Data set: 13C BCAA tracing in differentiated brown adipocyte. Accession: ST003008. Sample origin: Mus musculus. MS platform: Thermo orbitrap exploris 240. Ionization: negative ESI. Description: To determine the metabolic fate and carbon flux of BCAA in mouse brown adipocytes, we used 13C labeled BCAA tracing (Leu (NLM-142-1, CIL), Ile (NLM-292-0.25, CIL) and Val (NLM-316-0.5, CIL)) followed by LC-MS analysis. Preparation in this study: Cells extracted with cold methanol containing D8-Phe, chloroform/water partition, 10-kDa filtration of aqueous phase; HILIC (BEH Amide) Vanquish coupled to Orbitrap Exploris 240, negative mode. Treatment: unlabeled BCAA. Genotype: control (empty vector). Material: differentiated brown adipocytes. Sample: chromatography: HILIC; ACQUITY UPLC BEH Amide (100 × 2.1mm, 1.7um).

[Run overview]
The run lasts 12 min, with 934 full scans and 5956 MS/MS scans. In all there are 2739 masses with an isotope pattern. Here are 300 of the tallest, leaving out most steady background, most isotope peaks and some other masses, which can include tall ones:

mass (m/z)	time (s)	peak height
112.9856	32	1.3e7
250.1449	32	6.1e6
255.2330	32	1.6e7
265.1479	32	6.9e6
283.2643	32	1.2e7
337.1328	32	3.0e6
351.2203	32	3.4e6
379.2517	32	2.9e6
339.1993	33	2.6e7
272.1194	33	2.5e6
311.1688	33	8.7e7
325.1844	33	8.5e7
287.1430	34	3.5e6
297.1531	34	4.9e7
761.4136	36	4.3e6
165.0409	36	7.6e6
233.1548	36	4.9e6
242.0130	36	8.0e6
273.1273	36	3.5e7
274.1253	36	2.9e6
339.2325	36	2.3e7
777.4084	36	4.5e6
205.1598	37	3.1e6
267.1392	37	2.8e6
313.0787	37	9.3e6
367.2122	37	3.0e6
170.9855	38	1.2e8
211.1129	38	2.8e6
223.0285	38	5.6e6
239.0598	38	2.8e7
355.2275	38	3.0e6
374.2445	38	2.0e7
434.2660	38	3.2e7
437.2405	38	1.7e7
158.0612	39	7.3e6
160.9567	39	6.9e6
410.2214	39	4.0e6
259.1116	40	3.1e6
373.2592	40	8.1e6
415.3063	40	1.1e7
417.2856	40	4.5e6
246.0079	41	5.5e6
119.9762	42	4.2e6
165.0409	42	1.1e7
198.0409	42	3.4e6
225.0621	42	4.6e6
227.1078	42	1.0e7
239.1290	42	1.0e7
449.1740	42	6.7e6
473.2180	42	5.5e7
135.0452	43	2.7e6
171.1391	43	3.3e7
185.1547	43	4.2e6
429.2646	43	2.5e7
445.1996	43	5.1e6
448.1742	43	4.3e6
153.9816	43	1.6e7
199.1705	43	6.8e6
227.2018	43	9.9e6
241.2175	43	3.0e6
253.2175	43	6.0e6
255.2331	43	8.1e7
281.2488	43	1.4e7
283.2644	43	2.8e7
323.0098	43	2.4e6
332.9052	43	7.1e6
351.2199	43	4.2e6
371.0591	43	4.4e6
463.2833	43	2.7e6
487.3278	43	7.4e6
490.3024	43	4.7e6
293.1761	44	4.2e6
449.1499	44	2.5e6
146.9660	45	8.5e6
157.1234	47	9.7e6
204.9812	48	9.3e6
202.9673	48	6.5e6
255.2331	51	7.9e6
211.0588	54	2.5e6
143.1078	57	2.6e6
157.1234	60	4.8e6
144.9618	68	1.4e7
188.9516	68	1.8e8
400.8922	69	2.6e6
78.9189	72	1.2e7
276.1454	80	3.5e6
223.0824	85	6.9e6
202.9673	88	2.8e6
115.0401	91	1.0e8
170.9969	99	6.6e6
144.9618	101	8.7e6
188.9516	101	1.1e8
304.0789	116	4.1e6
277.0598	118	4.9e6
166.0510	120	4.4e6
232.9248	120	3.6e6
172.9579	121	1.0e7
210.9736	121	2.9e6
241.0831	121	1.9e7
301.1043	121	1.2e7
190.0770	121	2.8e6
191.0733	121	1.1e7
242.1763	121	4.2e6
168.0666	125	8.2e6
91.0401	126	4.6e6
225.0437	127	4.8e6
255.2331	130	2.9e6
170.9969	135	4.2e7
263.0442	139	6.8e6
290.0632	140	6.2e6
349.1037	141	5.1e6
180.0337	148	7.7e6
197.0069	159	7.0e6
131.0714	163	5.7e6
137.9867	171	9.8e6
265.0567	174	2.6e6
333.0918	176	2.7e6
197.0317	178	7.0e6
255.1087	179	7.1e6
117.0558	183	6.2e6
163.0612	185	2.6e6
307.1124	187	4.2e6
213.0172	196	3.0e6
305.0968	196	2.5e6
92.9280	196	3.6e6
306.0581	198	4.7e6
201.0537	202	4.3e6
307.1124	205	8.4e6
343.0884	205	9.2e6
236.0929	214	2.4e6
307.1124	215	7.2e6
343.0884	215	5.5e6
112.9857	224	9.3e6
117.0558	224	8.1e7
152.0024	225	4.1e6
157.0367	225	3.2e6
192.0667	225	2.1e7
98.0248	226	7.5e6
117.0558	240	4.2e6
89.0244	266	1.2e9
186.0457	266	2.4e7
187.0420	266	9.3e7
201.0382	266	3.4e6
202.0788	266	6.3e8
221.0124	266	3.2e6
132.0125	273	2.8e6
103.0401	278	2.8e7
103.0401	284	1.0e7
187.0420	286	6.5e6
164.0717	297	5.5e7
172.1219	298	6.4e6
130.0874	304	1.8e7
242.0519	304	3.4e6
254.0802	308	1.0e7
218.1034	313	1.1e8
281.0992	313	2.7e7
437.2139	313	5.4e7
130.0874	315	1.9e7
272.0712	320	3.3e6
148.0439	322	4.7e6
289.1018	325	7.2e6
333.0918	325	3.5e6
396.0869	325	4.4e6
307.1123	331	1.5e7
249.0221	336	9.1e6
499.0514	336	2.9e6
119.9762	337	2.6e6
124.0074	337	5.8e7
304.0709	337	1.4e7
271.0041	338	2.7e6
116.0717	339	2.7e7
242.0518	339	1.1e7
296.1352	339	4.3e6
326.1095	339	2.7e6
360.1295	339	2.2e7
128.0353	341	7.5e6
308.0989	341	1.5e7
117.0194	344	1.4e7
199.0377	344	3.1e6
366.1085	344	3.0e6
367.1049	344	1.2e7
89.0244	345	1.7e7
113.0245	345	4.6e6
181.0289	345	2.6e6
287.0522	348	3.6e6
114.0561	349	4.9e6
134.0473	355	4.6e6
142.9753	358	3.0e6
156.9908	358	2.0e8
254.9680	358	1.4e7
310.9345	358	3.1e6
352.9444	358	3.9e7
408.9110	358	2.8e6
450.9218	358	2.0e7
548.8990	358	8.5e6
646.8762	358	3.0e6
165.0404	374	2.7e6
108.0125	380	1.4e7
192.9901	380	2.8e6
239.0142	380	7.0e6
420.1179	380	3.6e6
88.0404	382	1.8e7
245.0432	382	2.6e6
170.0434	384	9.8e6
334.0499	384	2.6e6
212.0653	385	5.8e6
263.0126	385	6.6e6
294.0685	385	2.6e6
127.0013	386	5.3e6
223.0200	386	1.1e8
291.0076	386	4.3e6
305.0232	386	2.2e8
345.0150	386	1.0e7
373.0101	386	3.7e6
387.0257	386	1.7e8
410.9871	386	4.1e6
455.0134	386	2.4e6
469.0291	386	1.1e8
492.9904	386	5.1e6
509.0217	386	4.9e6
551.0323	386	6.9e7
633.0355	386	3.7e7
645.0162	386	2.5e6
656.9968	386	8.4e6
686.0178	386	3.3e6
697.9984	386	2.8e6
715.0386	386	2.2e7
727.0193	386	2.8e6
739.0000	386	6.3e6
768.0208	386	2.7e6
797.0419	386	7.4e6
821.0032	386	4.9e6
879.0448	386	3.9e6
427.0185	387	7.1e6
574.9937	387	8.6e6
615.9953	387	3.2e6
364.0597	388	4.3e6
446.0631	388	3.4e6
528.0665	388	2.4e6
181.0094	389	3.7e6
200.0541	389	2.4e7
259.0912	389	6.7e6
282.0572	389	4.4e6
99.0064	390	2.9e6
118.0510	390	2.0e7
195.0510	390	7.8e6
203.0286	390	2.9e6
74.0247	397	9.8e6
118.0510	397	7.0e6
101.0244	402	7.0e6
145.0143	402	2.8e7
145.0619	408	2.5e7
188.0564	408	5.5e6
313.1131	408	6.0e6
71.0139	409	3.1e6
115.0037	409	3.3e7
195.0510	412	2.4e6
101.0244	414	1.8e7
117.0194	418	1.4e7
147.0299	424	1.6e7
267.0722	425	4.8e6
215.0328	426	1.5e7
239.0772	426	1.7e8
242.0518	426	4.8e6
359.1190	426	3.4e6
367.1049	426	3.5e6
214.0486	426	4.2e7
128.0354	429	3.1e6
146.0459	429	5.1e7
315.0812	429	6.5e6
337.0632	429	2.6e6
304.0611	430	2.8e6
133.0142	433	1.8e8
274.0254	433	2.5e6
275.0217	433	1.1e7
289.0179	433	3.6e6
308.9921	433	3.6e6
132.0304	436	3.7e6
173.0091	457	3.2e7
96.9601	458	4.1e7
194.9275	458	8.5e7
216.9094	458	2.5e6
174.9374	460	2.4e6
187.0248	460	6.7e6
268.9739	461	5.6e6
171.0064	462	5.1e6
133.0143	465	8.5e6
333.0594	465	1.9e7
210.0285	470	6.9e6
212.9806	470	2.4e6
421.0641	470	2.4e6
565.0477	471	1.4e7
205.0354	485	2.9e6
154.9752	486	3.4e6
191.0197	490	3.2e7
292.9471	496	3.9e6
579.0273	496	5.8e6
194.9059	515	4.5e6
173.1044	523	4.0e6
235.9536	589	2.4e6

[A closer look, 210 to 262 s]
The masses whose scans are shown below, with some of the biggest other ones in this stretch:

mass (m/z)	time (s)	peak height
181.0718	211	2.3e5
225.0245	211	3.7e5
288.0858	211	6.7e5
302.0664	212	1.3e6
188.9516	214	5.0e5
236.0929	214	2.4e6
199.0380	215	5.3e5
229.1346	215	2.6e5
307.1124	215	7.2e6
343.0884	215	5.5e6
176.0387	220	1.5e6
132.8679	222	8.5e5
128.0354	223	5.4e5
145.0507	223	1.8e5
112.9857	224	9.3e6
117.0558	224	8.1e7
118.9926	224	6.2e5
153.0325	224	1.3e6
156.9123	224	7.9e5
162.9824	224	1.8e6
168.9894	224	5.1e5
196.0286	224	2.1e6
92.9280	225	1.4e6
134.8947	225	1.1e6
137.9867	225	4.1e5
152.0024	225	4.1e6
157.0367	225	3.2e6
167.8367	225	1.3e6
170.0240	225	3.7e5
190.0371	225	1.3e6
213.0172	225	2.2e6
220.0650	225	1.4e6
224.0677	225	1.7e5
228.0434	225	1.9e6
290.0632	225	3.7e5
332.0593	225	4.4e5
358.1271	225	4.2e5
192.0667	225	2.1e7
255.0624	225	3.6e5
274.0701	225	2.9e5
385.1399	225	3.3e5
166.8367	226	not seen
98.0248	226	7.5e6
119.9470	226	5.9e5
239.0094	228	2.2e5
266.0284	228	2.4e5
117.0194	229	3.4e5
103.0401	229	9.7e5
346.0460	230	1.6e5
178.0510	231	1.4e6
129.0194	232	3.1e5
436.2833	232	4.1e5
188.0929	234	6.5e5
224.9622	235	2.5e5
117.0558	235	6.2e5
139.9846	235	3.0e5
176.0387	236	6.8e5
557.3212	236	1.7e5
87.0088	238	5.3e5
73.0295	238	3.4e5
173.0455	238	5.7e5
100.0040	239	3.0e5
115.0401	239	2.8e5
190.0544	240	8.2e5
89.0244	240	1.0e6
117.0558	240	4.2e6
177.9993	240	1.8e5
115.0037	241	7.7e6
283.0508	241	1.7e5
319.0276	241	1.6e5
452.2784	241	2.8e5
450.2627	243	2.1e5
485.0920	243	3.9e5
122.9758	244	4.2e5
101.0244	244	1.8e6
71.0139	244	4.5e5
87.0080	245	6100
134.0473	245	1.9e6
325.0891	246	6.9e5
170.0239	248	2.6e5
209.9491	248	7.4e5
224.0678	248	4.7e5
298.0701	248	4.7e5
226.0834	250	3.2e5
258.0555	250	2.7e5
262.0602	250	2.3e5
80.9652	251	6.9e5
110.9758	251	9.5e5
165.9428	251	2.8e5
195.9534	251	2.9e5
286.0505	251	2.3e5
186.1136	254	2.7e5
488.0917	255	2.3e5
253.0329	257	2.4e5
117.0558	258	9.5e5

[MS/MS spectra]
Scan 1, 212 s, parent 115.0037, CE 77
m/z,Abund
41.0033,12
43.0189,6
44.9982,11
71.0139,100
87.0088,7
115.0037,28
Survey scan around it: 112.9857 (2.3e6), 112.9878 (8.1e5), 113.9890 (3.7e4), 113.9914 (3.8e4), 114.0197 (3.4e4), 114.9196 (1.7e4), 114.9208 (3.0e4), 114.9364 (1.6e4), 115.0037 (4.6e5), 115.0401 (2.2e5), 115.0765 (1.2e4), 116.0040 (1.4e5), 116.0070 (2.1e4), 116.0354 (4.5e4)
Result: The ion is C4H3O4-. Confidence 1.00.
Peak formulas, by exact mass:
  41.0033: C2HO- loss of C2H2O3
  43.0189: C2H3O- loss of C2O3
  44.9982: CHO2- loss of C3H2O2
  71.0139: C3H3O2- loss of CO2
  87.0088: C3H3O3- loss of CO
  115.0037: C4H3O4- precursor

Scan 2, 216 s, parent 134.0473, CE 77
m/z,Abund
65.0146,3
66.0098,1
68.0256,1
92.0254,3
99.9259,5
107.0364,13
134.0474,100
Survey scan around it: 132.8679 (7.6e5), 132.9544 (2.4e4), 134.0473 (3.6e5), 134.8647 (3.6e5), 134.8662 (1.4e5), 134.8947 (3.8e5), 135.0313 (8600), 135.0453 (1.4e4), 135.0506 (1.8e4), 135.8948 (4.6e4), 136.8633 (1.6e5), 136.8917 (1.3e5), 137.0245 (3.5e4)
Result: [M-H]- of Adenine (C5H5N5); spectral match. Nc1ncnc2nc[nH]c12. (Organoheterocyclic compounds > Imidazopyrimidines).
Peak formulas, by exact mass:
  65.0146: C3HN2- loss of C2H3N3
  92.0254: C4H2N3- loss of CH2N2
  107.0364: C4H3N4- loss of HCN
  134.0474: C5H4N5- precursor

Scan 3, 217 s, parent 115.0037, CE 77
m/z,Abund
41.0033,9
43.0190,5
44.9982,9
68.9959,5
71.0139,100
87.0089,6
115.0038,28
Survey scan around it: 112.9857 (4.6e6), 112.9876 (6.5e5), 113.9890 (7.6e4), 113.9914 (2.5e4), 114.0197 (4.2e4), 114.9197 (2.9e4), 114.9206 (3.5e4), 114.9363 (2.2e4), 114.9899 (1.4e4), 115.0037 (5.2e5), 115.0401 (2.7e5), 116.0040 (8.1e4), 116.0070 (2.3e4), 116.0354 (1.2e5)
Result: The ion is C4H3O4-. Confidence 1.00.
Peak formulas, by exact mass:
  41.0033: C2HO- loss of C2H2O3
  43.0190: C2H3O- loss of C2O3
  44.9982: CHO2- loss of C3H2O2
  71.0139: C3H3O2- loss of CO2
  87.0089: C3H3O3- loss of CO
  115.0038: C4H3O4- precursor

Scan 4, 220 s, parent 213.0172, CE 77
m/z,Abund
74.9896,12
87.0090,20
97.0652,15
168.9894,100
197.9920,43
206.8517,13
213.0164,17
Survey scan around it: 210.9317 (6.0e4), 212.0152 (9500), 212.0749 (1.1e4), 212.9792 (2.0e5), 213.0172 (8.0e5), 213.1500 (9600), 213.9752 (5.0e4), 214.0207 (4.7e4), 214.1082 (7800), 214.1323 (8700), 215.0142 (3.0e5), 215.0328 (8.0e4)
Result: The ion is C6H10ClO6-. A better scan would help confirm this.

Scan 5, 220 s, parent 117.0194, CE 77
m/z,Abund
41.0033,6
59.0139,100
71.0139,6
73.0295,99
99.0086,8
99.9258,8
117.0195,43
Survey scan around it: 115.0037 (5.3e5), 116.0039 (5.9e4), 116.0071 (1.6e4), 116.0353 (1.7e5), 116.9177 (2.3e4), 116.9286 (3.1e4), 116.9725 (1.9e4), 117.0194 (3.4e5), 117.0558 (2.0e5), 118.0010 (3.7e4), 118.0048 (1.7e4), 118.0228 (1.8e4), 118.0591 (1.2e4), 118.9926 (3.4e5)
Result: The ion is C4H5O4-. Confidence 1.00.
Peak formulas, by exact mass:
  41.0033: C2HO- loss of C2H4O3
  59.0139: C2H3O2- loss of C2H2O2
  71.0139: C3H3O2- loss of CH2O2
  73.0295: C3H5O2- loss of CO2
  99.0086: C4H3O3- loss of H2O
  117.0195: C4H5O4- precursor

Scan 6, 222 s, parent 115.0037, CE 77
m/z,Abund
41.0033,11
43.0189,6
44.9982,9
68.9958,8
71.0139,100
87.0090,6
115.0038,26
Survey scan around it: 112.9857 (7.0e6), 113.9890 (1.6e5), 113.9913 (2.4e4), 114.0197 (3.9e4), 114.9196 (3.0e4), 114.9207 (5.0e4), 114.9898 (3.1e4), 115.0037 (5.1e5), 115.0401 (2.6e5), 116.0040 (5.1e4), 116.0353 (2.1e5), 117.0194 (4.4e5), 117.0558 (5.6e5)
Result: The ion is C4H3O4-. Confidence 1.00.
Peak formulas, by exact mass:
  41.0033: C2HO- loss of C2H2O3
  43.0189: C2H3O- loss of C2O3
  44.9982: CHO2- loss of C3H2O2
  71.0139: C3H3O2- loss of CO2
  87.0090: C3H3O3- loss of CO
  115.0038: C4H3O4- precursor

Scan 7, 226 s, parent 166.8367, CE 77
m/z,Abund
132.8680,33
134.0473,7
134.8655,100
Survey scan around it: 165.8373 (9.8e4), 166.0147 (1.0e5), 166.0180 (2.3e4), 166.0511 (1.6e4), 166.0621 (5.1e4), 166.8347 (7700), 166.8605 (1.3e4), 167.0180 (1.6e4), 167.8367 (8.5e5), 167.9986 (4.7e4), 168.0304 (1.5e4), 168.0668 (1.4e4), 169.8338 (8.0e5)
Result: Reads as inorganic or metal-containing ion. Confidence 0.80. The spectrum may be mixed.

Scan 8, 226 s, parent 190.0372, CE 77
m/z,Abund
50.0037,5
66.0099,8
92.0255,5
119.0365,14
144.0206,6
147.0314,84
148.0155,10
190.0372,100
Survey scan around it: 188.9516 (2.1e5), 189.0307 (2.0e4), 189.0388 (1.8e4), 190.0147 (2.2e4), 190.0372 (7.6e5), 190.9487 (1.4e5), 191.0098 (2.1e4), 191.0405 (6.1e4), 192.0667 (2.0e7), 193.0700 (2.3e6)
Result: Ion C7H4N5O2-, likely [M-H]- of C7H5N5O2; structure open. Confidence 0.98. Class: Pteridines and derivatives.
Ranked candidates for C7H5N5O2 [M-H]-:
  2-amino-4-oxo-1H-pteridine-6-carbaldehyde, Nc1nc(=O)c2nc(C=O)cnc2[nH]1 35%
  7-amino-8H-pyrazino[2,3-e][1,3]diazepine-5,9-dione, Nc1nc(=O)c2nccnc2c(=O)[nH]1 9%
  ADG, NC(=O)C1=C2C(=O)N=C(N)N=C2N=C1 4%
  2-amino-7-methylpteridine-4,6-dione, CC1=NC2=NC(N)=NC(=O)C2=NC1=O 4%
  not listed 48%
Peak formulas, by exact mass:
  50.0037: C3N-
  92.0255: C4H2N3- loss of C3H2N2O2
  119.0365: C5H3N4- loss of C2HNO2
  190.0372: C7H4N5O2- precursor

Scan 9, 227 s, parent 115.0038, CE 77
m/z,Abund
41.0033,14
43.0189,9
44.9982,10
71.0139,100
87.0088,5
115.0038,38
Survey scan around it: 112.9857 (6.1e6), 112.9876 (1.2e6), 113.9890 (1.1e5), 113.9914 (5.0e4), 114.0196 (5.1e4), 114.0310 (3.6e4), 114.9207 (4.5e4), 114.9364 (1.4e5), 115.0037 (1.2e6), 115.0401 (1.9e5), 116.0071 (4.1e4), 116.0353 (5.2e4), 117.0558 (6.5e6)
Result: The ion is C4H3O4-. Confidence 1.00.
Peak formulas, by exact mass:
  41.0033: C2HO- loss of C2H2O3
  43.0189: C2H3O- loss of C2O3
  44.9982: CHO2- loss of C3H2O2
  71.0139: C3H3O2- loss of CO2
  87.0088: C3H3O3- loss of CO
  115.0038: C4H3O4- precursor

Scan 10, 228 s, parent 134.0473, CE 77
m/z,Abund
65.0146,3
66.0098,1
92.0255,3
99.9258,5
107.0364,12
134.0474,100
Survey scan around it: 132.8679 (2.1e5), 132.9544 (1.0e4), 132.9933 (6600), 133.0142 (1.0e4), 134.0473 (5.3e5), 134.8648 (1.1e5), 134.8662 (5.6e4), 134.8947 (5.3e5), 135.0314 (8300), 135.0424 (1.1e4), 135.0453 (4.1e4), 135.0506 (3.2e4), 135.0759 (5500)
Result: Neutral formula C5H5N5 ([M-H]-); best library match Adenine, SMILES Nc1ncnc2nc[nH]c12. Regioisomers cannot be ruled out by MS2. (Organoheterocyclic compounds / Imidazopyrimidines).
Peak formulas, by exact mass:
  65.0146: C3HN2- loss of C2H3N3
  92.0255: C4H2N3- loss of CH2N2
  107.0364: C4H3N4- loss of HCN
  134.0474: C5H4N5- precursor

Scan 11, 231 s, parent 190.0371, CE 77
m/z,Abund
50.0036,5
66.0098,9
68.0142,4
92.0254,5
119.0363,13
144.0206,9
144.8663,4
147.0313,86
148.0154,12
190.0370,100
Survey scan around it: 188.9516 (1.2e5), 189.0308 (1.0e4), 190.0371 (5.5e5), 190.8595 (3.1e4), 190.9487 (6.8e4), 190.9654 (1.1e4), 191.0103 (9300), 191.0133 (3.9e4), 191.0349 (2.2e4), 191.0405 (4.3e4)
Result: Level 3: related to the [M-H]- ion of Pterin, N=c1nc(O)c2nccnc2[nH]1, with +CO (+27.9949 Da). Formula C7H5N5O2, [M-H]-. Treat the relationship as a lead only.
Peak formulas, by exact mass:
  50.0036: C3N-
  92.0254: C4H2N3- loss of C3H2N2O2
  119.0363: C5H3N4- loss of C2HNO2
  190.0370: C7H4N5O2- precursor

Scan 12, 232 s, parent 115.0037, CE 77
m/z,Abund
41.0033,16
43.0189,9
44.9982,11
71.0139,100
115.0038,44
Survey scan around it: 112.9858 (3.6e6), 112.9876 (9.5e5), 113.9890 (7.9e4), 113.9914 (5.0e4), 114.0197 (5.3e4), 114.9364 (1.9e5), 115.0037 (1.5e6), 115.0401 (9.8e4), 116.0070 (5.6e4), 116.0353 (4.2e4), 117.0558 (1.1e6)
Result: The ion is C4H3O4-. Confidence 1.00.
Peak formulas, by exact mass:
  41.0033: C2HO- loss of C2H2O3
  43.0189: C2H3O- loss of C2O3
  44.9982: CHO2- loss of C3H2O2
  71.0139: C3H3O2- loss of CO2
  115.0038: C4H3O4- precursor

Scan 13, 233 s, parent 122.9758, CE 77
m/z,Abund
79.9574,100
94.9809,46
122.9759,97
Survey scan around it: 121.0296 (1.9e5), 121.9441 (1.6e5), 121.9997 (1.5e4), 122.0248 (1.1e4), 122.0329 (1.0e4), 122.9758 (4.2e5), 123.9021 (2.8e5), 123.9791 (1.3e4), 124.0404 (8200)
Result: Ion C2H3O4S-, likely [M-H]- of C2H4O4S; structure open. Confidence 1.00.
Ranked candidates for C2H4O4S [M-H]-:
  Sulfoacetaldehyde, O=CCS(=O)(=O)O 48%
  oxirane-2-sulfonic acid, O=S(=O)(O)C1CO1 4%
  not listed 48%
Peak formulas, by exact mass:
  94.9809: CH3O3S- loss of CO
  122.9759: C2H3O4S- precursor

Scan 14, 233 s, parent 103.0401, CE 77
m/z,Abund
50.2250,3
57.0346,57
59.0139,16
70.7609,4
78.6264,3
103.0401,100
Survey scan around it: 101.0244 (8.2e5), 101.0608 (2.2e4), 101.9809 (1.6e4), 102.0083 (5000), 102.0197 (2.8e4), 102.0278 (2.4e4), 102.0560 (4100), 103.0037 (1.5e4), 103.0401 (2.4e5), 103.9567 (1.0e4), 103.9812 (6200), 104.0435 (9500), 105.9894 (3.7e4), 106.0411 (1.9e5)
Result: The ion is C4H7O3-. Confidence 1.00.
Peak formulas, by exact mass:
  57.0346: C3H5O- loss of CH2O2
  59.0139: C2H3O2- loss of C2H4O
  103.0401: C4H7O3- precursor

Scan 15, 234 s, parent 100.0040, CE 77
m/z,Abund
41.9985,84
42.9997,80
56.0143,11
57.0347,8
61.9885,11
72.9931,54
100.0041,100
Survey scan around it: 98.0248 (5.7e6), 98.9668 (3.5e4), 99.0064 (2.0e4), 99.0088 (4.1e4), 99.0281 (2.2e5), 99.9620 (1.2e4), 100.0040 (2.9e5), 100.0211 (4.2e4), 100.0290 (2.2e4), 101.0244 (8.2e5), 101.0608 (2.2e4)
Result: The ion is C3H2NO3-. Confidence 0.99.
Peak formulas, by exact mass:
  41.9985: CNO- loss of C2H2O2
  56.0143: C2H2NO- loss of CO2
  72.9931: C2HO3- loss of HCN
  100.0041: C3H2NO3- precursor

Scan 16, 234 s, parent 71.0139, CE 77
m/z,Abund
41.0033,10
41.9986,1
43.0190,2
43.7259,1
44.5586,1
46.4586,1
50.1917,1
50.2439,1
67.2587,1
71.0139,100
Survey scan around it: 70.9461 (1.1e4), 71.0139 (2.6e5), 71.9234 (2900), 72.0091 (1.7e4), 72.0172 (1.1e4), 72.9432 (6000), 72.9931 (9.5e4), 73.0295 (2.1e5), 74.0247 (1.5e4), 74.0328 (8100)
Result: The ion is C3H3O2-. Possibly formed in the source. Confidence 0.98.
Peak formulas, by exact mass:
  41.0033: C2HO- loss of CH2O
  43.0190: C2H3O- loss of CO
  71.0139: C3H3O2- precursor

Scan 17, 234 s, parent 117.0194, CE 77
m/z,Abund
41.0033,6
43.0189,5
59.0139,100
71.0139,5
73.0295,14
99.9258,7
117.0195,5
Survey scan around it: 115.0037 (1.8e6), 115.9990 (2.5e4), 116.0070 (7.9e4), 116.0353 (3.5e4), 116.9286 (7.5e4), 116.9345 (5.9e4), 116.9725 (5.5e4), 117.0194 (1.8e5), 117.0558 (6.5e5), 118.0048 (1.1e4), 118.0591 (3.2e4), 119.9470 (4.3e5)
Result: The ion is C4H5O4-. Confidence 1.00.
Peak formulas, by exact mass:
  41.0033: C2HO- loss of C2H4O3
  43.0189: C2H3O- loss of C2H2O3
  59.0139: C2H3O2- loss of C2H2O2
  71.0139: C3H3O2- loss of CH2O2
  73.0295: C3H5O2- loss of CO2
  117.0195: C4H5O4- precursor

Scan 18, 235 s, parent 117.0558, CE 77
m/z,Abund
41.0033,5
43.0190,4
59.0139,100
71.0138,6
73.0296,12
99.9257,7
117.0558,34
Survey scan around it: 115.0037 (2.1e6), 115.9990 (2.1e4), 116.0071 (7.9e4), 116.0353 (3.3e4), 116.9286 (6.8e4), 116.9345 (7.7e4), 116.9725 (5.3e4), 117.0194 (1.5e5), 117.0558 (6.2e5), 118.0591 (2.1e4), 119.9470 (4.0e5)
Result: The ion is C5H9O3-. Confidence 1.00.
Peak formulas, by exact mass:
  41.0033: C2HO- loss of C3H8O2
  43.0190: C2H3O- loss of C3H6O2
  59.0139: C2H3O2- loss of C3H6O
  71.0138: C3H3O2- loss of C2H6O
  73.0296: C3H5O2- loss of C2H4O
  117.0558: C5H9O3- precursor

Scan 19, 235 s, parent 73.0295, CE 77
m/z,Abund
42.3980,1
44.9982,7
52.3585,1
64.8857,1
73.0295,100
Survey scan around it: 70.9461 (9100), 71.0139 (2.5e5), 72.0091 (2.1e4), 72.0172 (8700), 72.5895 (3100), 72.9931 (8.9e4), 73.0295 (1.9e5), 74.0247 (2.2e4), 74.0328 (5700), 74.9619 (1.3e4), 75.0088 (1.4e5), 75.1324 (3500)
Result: The ion is C3H5O2-. A better scan would help confirm this. Confidence 0.95.
Ranked candidates for C3H6O2 [M-H]-:
  propionate, CCC(=O)O 28%
  not listed 72%
Peak formulas, by exact mass:
  44.9982: CHO2- loss of C2H4
  73.0295: C3H5O2- precursor

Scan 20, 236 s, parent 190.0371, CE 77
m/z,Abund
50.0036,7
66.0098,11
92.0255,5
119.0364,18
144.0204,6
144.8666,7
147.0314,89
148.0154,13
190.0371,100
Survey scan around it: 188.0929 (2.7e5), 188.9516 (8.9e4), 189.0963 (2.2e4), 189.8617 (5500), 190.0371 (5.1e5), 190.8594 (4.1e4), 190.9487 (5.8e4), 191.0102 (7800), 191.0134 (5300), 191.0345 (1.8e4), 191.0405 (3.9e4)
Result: Ion C7H4N5O2-, likely [M-H]- of C7H5N5O2; structure open. Confidence 0.98. Class: Pteridines and derivatives.
Ranked candidates for C7H5N5O2 [M-H]-:
  2-amino-4-oxo-1H-pteridine-6-carbaldehyde, Nc1nc(=O)c2nc(C=O)cnc2[nH]1 35%
  7-amino-8H-pyrazino[2,3-e][1,3]diazepine-5,9-dione, Nc1nc(=O)c2nccnc2c(=O)[nH]1 9%
  ADG, NC(=O)C1=C2C(=O)N=C(N)N=C2N=C1 4%
  2-amino-7-methylpteridine-4,6-dione, CC1=NC2=NC(N)=NC(=O)C2=NC1=O 4%
  not listed 48%
Peak formulas, by exact mass:
  50.0036: C3N-
  92.0255: C4H2N3- loss of C3H2N2O2
  119.0364: C5H3N4- loss of C2HNO2
  190.0371: C7H4N5O2- precursor

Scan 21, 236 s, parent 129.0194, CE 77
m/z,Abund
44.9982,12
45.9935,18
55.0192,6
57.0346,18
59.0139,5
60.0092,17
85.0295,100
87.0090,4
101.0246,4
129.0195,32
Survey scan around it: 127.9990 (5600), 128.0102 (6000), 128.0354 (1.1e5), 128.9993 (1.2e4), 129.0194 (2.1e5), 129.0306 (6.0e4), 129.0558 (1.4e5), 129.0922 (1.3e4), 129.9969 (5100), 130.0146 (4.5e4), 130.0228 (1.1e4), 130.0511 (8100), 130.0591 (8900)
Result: Ion C5H5O4-, likely [M-H]- of C5H6O4; structure open. Confidence 0.99.
Ranked candidates for C5H6O4 [M-H]-:
  3-hydroxy-3-methyloxolane-2,5-dione, CC1(O)CC(=O)OC1=O 9%
  Acetylpyruvic acid, CC(=O)CC(=O)C(=O)O 4%
  2,5-dioxopentanoic acid, O=CCCC(=O)C(=O)O 3%
  not listed 84%
Peak formulas, by exact mass:
  44.9982: CHO2- loss of C4H4O2
  55.0192: C3H3O- loss of C2H2O3
  57.0346: C3H5O- loss of C2O3
  59.0139: C2H3O2- loss of C3H2O2
  85.0295: C4H5O2- loss of CO2
  87.0090: C3H3O3- loss of C2H2O
  101.0246: C4H5O3- loss of CO
  129.0195: C5H5O4- precursor

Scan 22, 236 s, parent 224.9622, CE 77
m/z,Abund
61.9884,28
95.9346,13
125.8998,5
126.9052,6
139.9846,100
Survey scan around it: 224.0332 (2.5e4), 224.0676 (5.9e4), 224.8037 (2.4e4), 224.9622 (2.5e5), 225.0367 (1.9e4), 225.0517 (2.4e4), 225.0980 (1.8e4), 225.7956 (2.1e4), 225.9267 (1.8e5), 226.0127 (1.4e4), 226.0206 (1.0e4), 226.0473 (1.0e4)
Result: Reads as inorganic or metal-containing ion. Confidence 0.80.

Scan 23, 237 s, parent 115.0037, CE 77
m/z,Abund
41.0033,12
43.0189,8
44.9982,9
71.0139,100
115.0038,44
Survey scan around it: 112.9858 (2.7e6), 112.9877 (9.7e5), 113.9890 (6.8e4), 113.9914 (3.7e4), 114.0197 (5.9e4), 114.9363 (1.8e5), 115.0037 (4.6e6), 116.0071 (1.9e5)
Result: The ion is C4H3O4-. Confidence 1.00.
Peak formulas, by exact mass:
  41.0033: C2HO- loss of C2H2O3
  43.0189: C2H3O- loss of C2O3
  44.9982: CHO2- loss of C3H2O2
  71.0139: C3H3O2- loss of CO2
  115.0038: C4H3O4- precursor

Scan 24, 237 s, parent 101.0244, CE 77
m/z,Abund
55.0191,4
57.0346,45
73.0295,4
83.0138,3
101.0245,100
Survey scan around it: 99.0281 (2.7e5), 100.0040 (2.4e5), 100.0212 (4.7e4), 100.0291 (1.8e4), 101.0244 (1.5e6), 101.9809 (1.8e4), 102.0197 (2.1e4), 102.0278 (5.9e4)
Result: The ion is C4H5O3-. Confidence 1.00.
Peak formulas, by exact mass:
  55.0191: C3H3O- loss of CH2O2
  57.0346: C3H5O- loss of CO2
  73.0295: C3H5O2- loss of CO
  83.0138: C4H3O2- loss of H2O
  101.0245: C4H5O3- precursor

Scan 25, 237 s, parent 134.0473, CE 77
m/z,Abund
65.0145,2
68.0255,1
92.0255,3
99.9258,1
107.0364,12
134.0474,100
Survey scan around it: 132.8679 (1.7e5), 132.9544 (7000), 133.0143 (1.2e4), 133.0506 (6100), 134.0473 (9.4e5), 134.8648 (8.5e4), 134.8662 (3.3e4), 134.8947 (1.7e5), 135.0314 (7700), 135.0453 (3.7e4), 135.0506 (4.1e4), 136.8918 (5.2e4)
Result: [M-H]- of C5H5N5: Adenine, Nc1nc[nH]c2ncnc1-2. Confidence 0.95.
Ranked candidates for C5H5N5 [M-H]-:
  Adenine, Nc1nc[nH]c2ncnc1-2 95%
  not listed 5%
Peak formulas, by exact mass:
  65.0145: C3HN2- loss of C2H3N3
  92.0255: C4H2N3- loss of CH2N2
  107.0364: C4H3N4- loss of HCN
  134.0474: C5H4N5- precursor

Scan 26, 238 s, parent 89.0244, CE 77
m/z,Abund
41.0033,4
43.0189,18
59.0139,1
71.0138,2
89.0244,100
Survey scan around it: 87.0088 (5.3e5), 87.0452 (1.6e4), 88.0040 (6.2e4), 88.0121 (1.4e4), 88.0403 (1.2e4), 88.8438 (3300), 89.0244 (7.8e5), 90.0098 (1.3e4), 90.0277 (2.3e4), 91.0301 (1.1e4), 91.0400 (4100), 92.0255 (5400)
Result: The ion is C3H5O3-. Confidence 1.00.
Peak formulas, by exact mass:
  41.0033: C2HO- loss of CH4O2
  43.0189: C2H3O- loss of CH2O2
  59.0139: C2H3O2- loss of CH2O
  71.0138: C3H3O2- loss of H2O
  89.0244: C3H5O3- precursor

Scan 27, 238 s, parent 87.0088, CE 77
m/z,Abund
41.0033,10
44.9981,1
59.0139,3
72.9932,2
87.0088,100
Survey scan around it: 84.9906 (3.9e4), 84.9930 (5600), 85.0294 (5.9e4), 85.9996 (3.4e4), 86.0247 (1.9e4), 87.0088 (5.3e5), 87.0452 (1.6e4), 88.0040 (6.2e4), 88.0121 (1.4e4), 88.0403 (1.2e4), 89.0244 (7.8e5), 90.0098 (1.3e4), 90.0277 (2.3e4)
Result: The ion is C3H3O3-. Confidence 1.00.
Peak formulas, by exact mass:
  41.0033: C2HO- loss of CH2O2
  44.9981: CHO2- loss of C2H2O
  59.0139: C2H3O2- loss of CO
  72.9932: C2HO3- loss of CH2
  87.0088: C3H3O3- precursor

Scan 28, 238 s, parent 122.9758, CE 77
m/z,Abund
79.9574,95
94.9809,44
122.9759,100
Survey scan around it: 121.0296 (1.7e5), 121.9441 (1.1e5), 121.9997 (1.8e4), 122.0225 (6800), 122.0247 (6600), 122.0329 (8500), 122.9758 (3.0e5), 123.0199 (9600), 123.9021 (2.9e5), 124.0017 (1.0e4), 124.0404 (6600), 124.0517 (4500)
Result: Ion C2H3O4S-, likely [M-H]- of C2H4O4S; structure open. Confidence 1.00. Class: Organic sulfonic acids and derivatives.
Ranked candidates for C2H4O4S [M-H]-:
  Sulfoacetaldehyde, O=CCS(=O)(=O)O 48%
  oxirane-2-sulfonic acid, O=S(=O)(O)C1CO1 4%
  not listed 48%
Peak formulas, by exact mass:
  94.9809: CH3O3S- loss of CO
  122.9759: C2H3O4S- precursor

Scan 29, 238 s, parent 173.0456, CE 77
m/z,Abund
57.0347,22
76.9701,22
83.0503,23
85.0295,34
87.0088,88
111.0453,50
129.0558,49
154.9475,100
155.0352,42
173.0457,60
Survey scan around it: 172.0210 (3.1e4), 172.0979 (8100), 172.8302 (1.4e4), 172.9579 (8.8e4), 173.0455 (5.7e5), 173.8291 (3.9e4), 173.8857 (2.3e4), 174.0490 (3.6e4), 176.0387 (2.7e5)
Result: Ion formula probably C7H9O5-. The call may need more than this one scan. Confidence 0.84.
Peak formulas, by exact mass:
  57.0347: C3H5O-
  83.0503: C5H7O- loss of C2H2O4
  85.0295: C4H5O2- loss of C3H4O3
  87.0088: C3H3O3- loss of C4H6O2
  111.0453: C6H7O2- loss of CH2O3
  129.0558: C6H9O3- loss of CO2
  155.0352: C7H7O4- loss of H2O
  173.0457: C7H9O5- precursor

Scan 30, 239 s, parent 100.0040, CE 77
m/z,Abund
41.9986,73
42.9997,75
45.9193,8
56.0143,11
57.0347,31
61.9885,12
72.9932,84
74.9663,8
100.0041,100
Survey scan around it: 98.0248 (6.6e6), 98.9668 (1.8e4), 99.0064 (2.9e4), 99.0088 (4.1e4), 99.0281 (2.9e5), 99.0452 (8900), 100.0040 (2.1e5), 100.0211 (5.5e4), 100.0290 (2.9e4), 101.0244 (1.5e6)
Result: The ion is C3H2NO3-. Confidence 0.99.
Peak formulas, by exact mass:
  41.9986: CNO- loss of C2H2O2
  56.0143: C2H2NO- loss of CO2
  72.9932: C2HO3- loss of HCN
  100.0041: C3H2NO3- precursor

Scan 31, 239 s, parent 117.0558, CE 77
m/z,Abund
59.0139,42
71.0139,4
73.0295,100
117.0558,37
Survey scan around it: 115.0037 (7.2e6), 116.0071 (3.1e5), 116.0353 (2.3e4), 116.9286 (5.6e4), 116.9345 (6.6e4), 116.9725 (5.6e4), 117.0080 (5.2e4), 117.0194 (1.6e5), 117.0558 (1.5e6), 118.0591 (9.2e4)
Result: The ion is C5H9O3-. Confidence 1.00.
Peak formulas, by exact mass:
  59.0139: C2H3O2- loss of C3H6O
  71.0139: C3H3O2- loss of C2H6O
  73.0295: C3H5O2- loss of C2H4O
  117.0558: C5H9O3- precursor

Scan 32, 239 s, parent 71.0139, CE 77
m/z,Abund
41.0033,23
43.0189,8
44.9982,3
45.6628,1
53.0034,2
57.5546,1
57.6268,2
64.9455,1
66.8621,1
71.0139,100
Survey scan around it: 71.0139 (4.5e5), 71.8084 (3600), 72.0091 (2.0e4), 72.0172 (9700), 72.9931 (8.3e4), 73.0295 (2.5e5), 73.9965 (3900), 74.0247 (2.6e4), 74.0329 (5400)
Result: The ion is C3H3O2-. Possibly formed in the source. Confidence 0.99.
Peak formulas, by exact mass:
  41.0033: C2HO- loss of CH2O
  43.0189: C2H3O- loss of CO
  44.9982: CHO2- loss of C2H2
  53.0034: C3HO- loss of H2O
  71.0139: C3H3O2- precursor

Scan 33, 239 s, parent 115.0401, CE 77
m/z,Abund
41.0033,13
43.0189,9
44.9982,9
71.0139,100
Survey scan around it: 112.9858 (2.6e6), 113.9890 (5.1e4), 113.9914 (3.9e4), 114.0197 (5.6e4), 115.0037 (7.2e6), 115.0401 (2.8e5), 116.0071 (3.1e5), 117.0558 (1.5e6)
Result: The ion is C5H7O3-. Confidence 1.00.
Peak formulas, by exact mass:
  41.0033: C2HO- loss of C3H6O2
  43.0189: C2H3O- loss of C3H4O2
  44.9982: CHO2- loss of C4H6O
  71.0139: C3H3O2- loss of C2H4O

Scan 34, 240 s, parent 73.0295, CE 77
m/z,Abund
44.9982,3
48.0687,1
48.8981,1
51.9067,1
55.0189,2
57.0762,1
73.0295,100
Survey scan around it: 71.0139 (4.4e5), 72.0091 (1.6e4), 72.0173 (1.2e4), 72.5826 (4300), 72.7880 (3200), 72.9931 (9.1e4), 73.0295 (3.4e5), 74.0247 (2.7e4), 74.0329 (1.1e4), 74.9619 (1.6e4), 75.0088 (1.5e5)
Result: Ion C3H5O2-, likely [M-H]- of C3H6O2; structure open. Confidence 0.85.
Ranked candidates for C3H6O2 [M-H]-:
  propionate, CCC(=O)O 26%
  Hydroxyacetone, CC(=O)CO 11%
  Lactaldehyde, CC(O)C=O 6%
  not listed 57%
Peak formulas, by exact mass:
  44.9982: CHO2- loss of C2H4
  55.0189: C3H3O- loss of H2O
  73.0295: C3H5O2- precursor

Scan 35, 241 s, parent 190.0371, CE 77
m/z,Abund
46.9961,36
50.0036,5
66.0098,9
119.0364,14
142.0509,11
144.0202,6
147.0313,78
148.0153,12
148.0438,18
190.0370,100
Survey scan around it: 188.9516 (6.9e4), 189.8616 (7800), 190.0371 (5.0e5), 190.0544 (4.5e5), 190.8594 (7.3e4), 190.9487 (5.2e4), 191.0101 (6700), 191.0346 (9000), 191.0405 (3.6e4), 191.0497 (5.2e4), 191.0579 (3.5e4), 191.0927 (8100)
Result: Ion C7H4N5O2-, likely [M-H]- of C7H5N5O2; structure open. Confidence 0.99.
Ranked candidates for C7H5N5O2 [M-H]-:
  2-amino-4-oxo-1H-pteridine-6-carbaldehyde, Nc1nc(=O)c2nc(C=O)cnc2[nH]1 10%
  7-amino-8H-pyrazino[2,3-e][1,3]diazepine-5,9-dione, Nc1nc(=O)c2nccnc2c(=O)[nH]1 8%
  ADG, NC(=O)C1=C2C(=O)N=C(N)N=C2N=C1 4%
  not listed 78%
Peak formulas, by exact mass:
  50.0036: C3N-
  119.0364: C5H3N4- loss of C2HNO2
  190.0370: C7H4N5O2- precursor

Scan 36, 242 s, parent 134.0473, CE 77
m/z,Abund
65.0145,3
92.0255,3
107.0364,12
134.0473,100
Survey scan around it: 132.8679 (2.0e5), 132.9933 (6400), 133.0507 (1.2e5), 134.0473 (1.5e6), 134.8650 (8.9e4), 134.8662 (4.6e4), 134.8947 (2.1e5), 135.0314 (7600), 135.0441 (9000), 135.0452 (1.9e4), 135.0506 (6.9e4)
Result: [M-H]- of C5H5N5: Adenine, Nc1nc[nH]c2ncnc1-2. Confidence 0.95.
Ranked candidates for C5H5N5 [M-H]-:
  Adenine, Nc1nc[nH]c2ncnc1-2 95%
  not listed 5%
Peak formulas, by exact mass:
  65.0145: C3HN2- loss of C2H3N3
  92.0255: C4H2N3- loss of CH2N2
  107.0364: C4H3N4- loss of HCN
  134.0473: C5H4N5- precursor

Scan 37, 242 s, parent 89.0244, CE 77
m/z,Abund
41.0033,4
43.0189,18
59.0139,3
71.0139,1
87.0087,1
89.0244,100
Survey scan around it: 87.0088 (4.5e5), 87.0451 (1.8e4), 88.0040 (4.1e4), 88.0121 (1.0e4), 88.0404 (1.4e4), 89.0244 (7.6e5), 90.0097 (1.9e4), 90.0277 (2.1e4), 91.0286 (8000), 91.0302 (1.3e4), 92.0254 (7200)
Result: The ion is C3H5O3-. Confidence 1.00.
Peak formulas, by exact mass:
  41.0033: C2HO- loss of CH4O2
  43.0189: C2H3O- loss of CH2O2
  59.0139: C2H3O2- loss of CH2O
  71.0139: C3H3O2- loss of H2O
  89.0244: C3H5O3- precursor

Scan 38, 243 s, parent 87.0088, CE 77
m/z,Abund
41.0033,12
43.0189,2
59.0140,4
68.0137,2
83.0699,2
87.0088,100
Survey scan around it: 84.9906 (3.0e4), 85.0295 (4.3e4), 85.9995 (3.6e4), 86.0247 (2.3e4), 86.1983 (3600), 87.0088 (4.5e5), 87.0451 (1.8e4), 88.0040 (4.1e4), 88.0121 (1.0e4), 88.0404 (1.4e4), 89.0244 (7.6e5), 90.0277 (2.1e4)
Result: The ion is C3H3O3-. Confidence 1.00.
Peak formulas, by exact mass:
  41.0033: C2HO- loss of CH2O2
  43.0189: C2H3O- loss of CO2
  59.0140: C2H3O2- loss of CO
  87.0088: C3H3O3- precursor

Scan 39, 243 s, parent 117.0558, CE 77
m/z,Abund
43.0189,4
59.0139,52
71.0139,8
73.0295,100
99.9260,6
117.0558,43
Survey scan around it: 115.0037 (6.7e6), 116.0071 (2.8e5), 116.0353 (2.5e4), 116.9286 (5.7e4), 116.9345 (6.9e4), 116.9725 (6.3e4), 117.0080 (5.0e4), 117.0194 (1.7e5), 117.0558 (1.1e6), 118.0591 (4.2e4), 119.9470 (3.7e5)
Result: The ion is C5H9O3-. Confidence 1.00.
Peak formulas, by exact mass:
  43.0189: C2H3O- loss of C3H6O2
  59.0139: C2H3O2- loss of C3H6O
  71.0139: C3H3O2- loss of C2H6O
  73.0295: C3H5O2- loss of C2H4O
  117.0558: C5H9O3- precursor

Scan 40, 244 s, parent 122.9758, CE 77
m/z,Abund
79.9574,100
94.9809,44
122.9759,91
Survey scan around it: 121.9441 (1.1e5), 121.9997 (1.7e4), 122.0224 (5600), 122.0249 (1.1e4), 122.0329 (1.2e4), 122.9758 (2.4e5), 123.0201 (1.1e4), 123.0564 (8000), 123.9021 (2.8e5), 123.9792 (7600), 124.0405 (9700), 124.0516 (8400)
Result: Ion C2H3O4S-, likely [M-H]- of C2H4O4S; structure open. Confidence 1.00. Class: Organic sulfonic acids and derivatives.
Ranked candidates for C2H4O4S [M-H]-:
  Sulfoacetaldehyde, O=CCS(=O)(=O)O 48%
  oxirane-2-sulfonic acid, O=S(=O)(O)C1CO1 4%
  not listed 48%
Peak formulas, by exact mass:
  94.9809: CH3O3S- loss of CO
  122.9759: C2H3O4S- precursor

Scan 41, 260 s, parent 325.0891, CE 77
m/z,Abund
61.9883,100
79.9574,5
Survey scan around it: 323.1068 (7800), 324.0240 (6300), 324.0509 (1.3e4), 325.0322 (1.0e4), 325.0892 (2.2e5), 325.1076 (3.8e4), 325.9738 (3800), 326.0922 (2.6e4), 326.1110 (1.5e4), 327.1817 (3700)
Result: Ranked ion formulas (unconfirmed): C10H17N2O10-, score 0.47.

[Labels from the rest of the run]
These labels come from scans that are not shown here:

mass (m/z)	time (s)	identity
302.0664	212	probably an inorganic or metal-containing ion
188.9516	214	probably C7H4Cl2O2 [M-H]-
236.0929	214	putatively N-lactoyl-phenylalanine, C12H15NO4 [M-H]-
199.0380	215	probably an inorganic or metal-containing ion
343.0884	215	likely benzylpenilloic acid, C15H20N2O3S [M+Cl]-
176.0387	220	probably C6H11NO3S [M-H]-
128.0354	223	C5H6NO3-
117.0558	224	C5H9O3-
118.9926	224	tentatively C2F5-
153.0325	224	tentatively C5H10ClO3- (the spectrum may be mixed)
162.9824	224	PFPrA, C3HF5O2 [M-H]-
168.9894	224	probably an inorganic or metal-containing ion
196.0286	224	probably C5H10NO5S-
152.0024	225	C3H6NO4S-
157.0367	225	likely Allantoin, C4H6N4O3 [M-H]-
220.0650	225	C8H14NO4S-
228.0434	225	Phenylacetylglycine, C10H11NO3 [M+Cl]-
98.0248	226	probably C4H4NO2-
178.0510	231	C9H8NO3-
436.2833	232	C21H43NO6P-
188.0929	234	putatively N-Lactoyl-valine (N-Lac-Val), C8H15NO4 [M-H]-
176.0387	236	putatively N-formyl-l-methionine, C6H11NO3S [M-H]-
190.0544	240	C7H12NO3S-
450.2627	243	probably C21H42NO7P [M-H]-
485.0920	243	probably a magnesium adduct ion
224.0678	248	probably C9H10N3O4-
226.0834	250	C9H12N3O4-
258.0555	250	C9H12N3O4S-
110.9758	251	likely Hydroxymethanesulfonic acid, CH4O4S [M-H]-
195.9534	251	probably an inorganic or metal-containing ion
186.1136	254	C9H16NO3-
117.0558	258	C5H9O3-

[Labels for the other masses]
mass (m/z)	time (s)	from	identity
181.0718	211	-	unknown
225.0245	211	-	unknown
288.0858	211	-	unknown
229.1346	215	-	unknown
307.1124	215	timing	probably [M-H]- of the molecule that gives 343.0884 (likely benzylpenilloic acid)
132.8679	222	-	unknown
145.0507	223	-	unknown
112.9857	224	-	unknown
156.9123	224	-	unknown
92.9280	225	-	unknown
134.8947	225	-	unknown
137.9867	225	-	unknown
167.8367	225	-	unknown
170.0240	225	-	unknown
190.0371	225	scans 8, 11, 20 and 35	probably C7H5N5O2 [M-H]-
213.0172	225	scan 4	probably C6H10ClO6-
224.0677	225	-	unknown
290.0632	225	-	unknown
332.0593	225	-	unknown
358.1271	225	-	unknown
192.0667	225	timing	probably [M-H]- of the molecule that gives 228.0434 (Phenylacetylglycine)
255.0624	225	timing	probably [M+NO3]- of the molecule that gives 228.0434 (Phenylacetylglycine)
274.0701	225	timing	probably [M-H+CH3COONa]- of the molecule that gives 228.0434 (Phenylacetylglycine)
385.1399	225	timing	probably [2M-H]- of the molecule that gives 228.0434 (Phenylacetylglycine)
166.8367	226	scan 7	probably an inorganic or metal-containing ion (not in the survey scan, so doubtful)
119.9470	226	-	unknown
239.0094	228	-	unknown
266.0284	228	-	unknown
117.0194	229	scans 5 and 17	C4H5O4-
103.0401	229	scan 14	C4H7O3-
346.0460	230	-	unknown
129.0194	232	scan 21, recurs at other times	probably C5H6O4 [M-H]- (perhaps background, or a peak's tail)
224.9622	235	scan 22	probably an inorganic or metal-containing ion
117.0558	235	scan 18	C5H9O3-
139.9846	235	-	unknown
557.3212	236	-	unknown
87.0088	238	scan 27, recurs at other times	C3H3O3- (perhaps background, or a peak's tail)
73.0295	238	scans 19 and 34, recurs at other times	probably C3H6O2 [M-H]- (perhaps background, or a peak's tail)
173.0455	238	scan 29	tentatively C7H9O5-
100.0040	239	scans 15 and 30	C3H2NO3-
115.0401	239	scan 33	C5H7O3-
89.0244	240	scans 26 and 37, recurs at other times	C3H5O3- (perhaps background, or a peak's tail)
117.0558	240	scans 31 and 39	C5H9O3-
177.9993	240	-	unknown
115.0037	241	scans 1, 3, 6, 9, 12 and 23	C4H3O4-
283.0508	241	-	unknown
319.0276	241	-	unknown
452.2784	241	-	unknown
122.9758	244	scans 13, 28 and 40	probably C2H4O4S [M-H]-
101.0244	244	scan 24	C4H5O3-
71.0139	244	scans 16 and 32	C3H3O2-
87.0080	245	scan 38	C3H3O3-
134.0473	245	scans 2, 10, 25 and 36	putatively Adenine, C5H5N5 [M-H]-
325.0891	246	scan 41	unknown
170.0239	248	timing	probably [M+Cl]- of the molecule that gives 134.0473 (putatively Adenine)
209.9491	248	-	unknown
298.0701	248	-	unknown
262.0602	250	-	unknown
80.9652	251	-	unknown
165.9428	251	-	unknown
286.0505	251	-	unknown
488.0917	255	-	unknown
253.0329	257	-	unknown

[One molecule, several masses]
- At 215 s, 2 masses probably come from one molecule, likely benzylpenilloic acid (C15H20N2O3S): 343.0884 [M+Cl]- and 307.1124 [M-H]-.
- At 225 s, 5 masses probably come from one molecule, Phenylacetylglycine (C10H11NO3): 228.0434 [M+Cl]-, 192.0667 [M-H]-, 255.0624 [M+NO3]-, 274.0701 [M-H+CH3COONa]- and 385.1399 [2M-H]-.
- At 245 s, 2 masses probably come from one molecule, putatively Adenine (C5H5N5): 134.0473 [M-H]- and 170.0239 [M+Cl]-.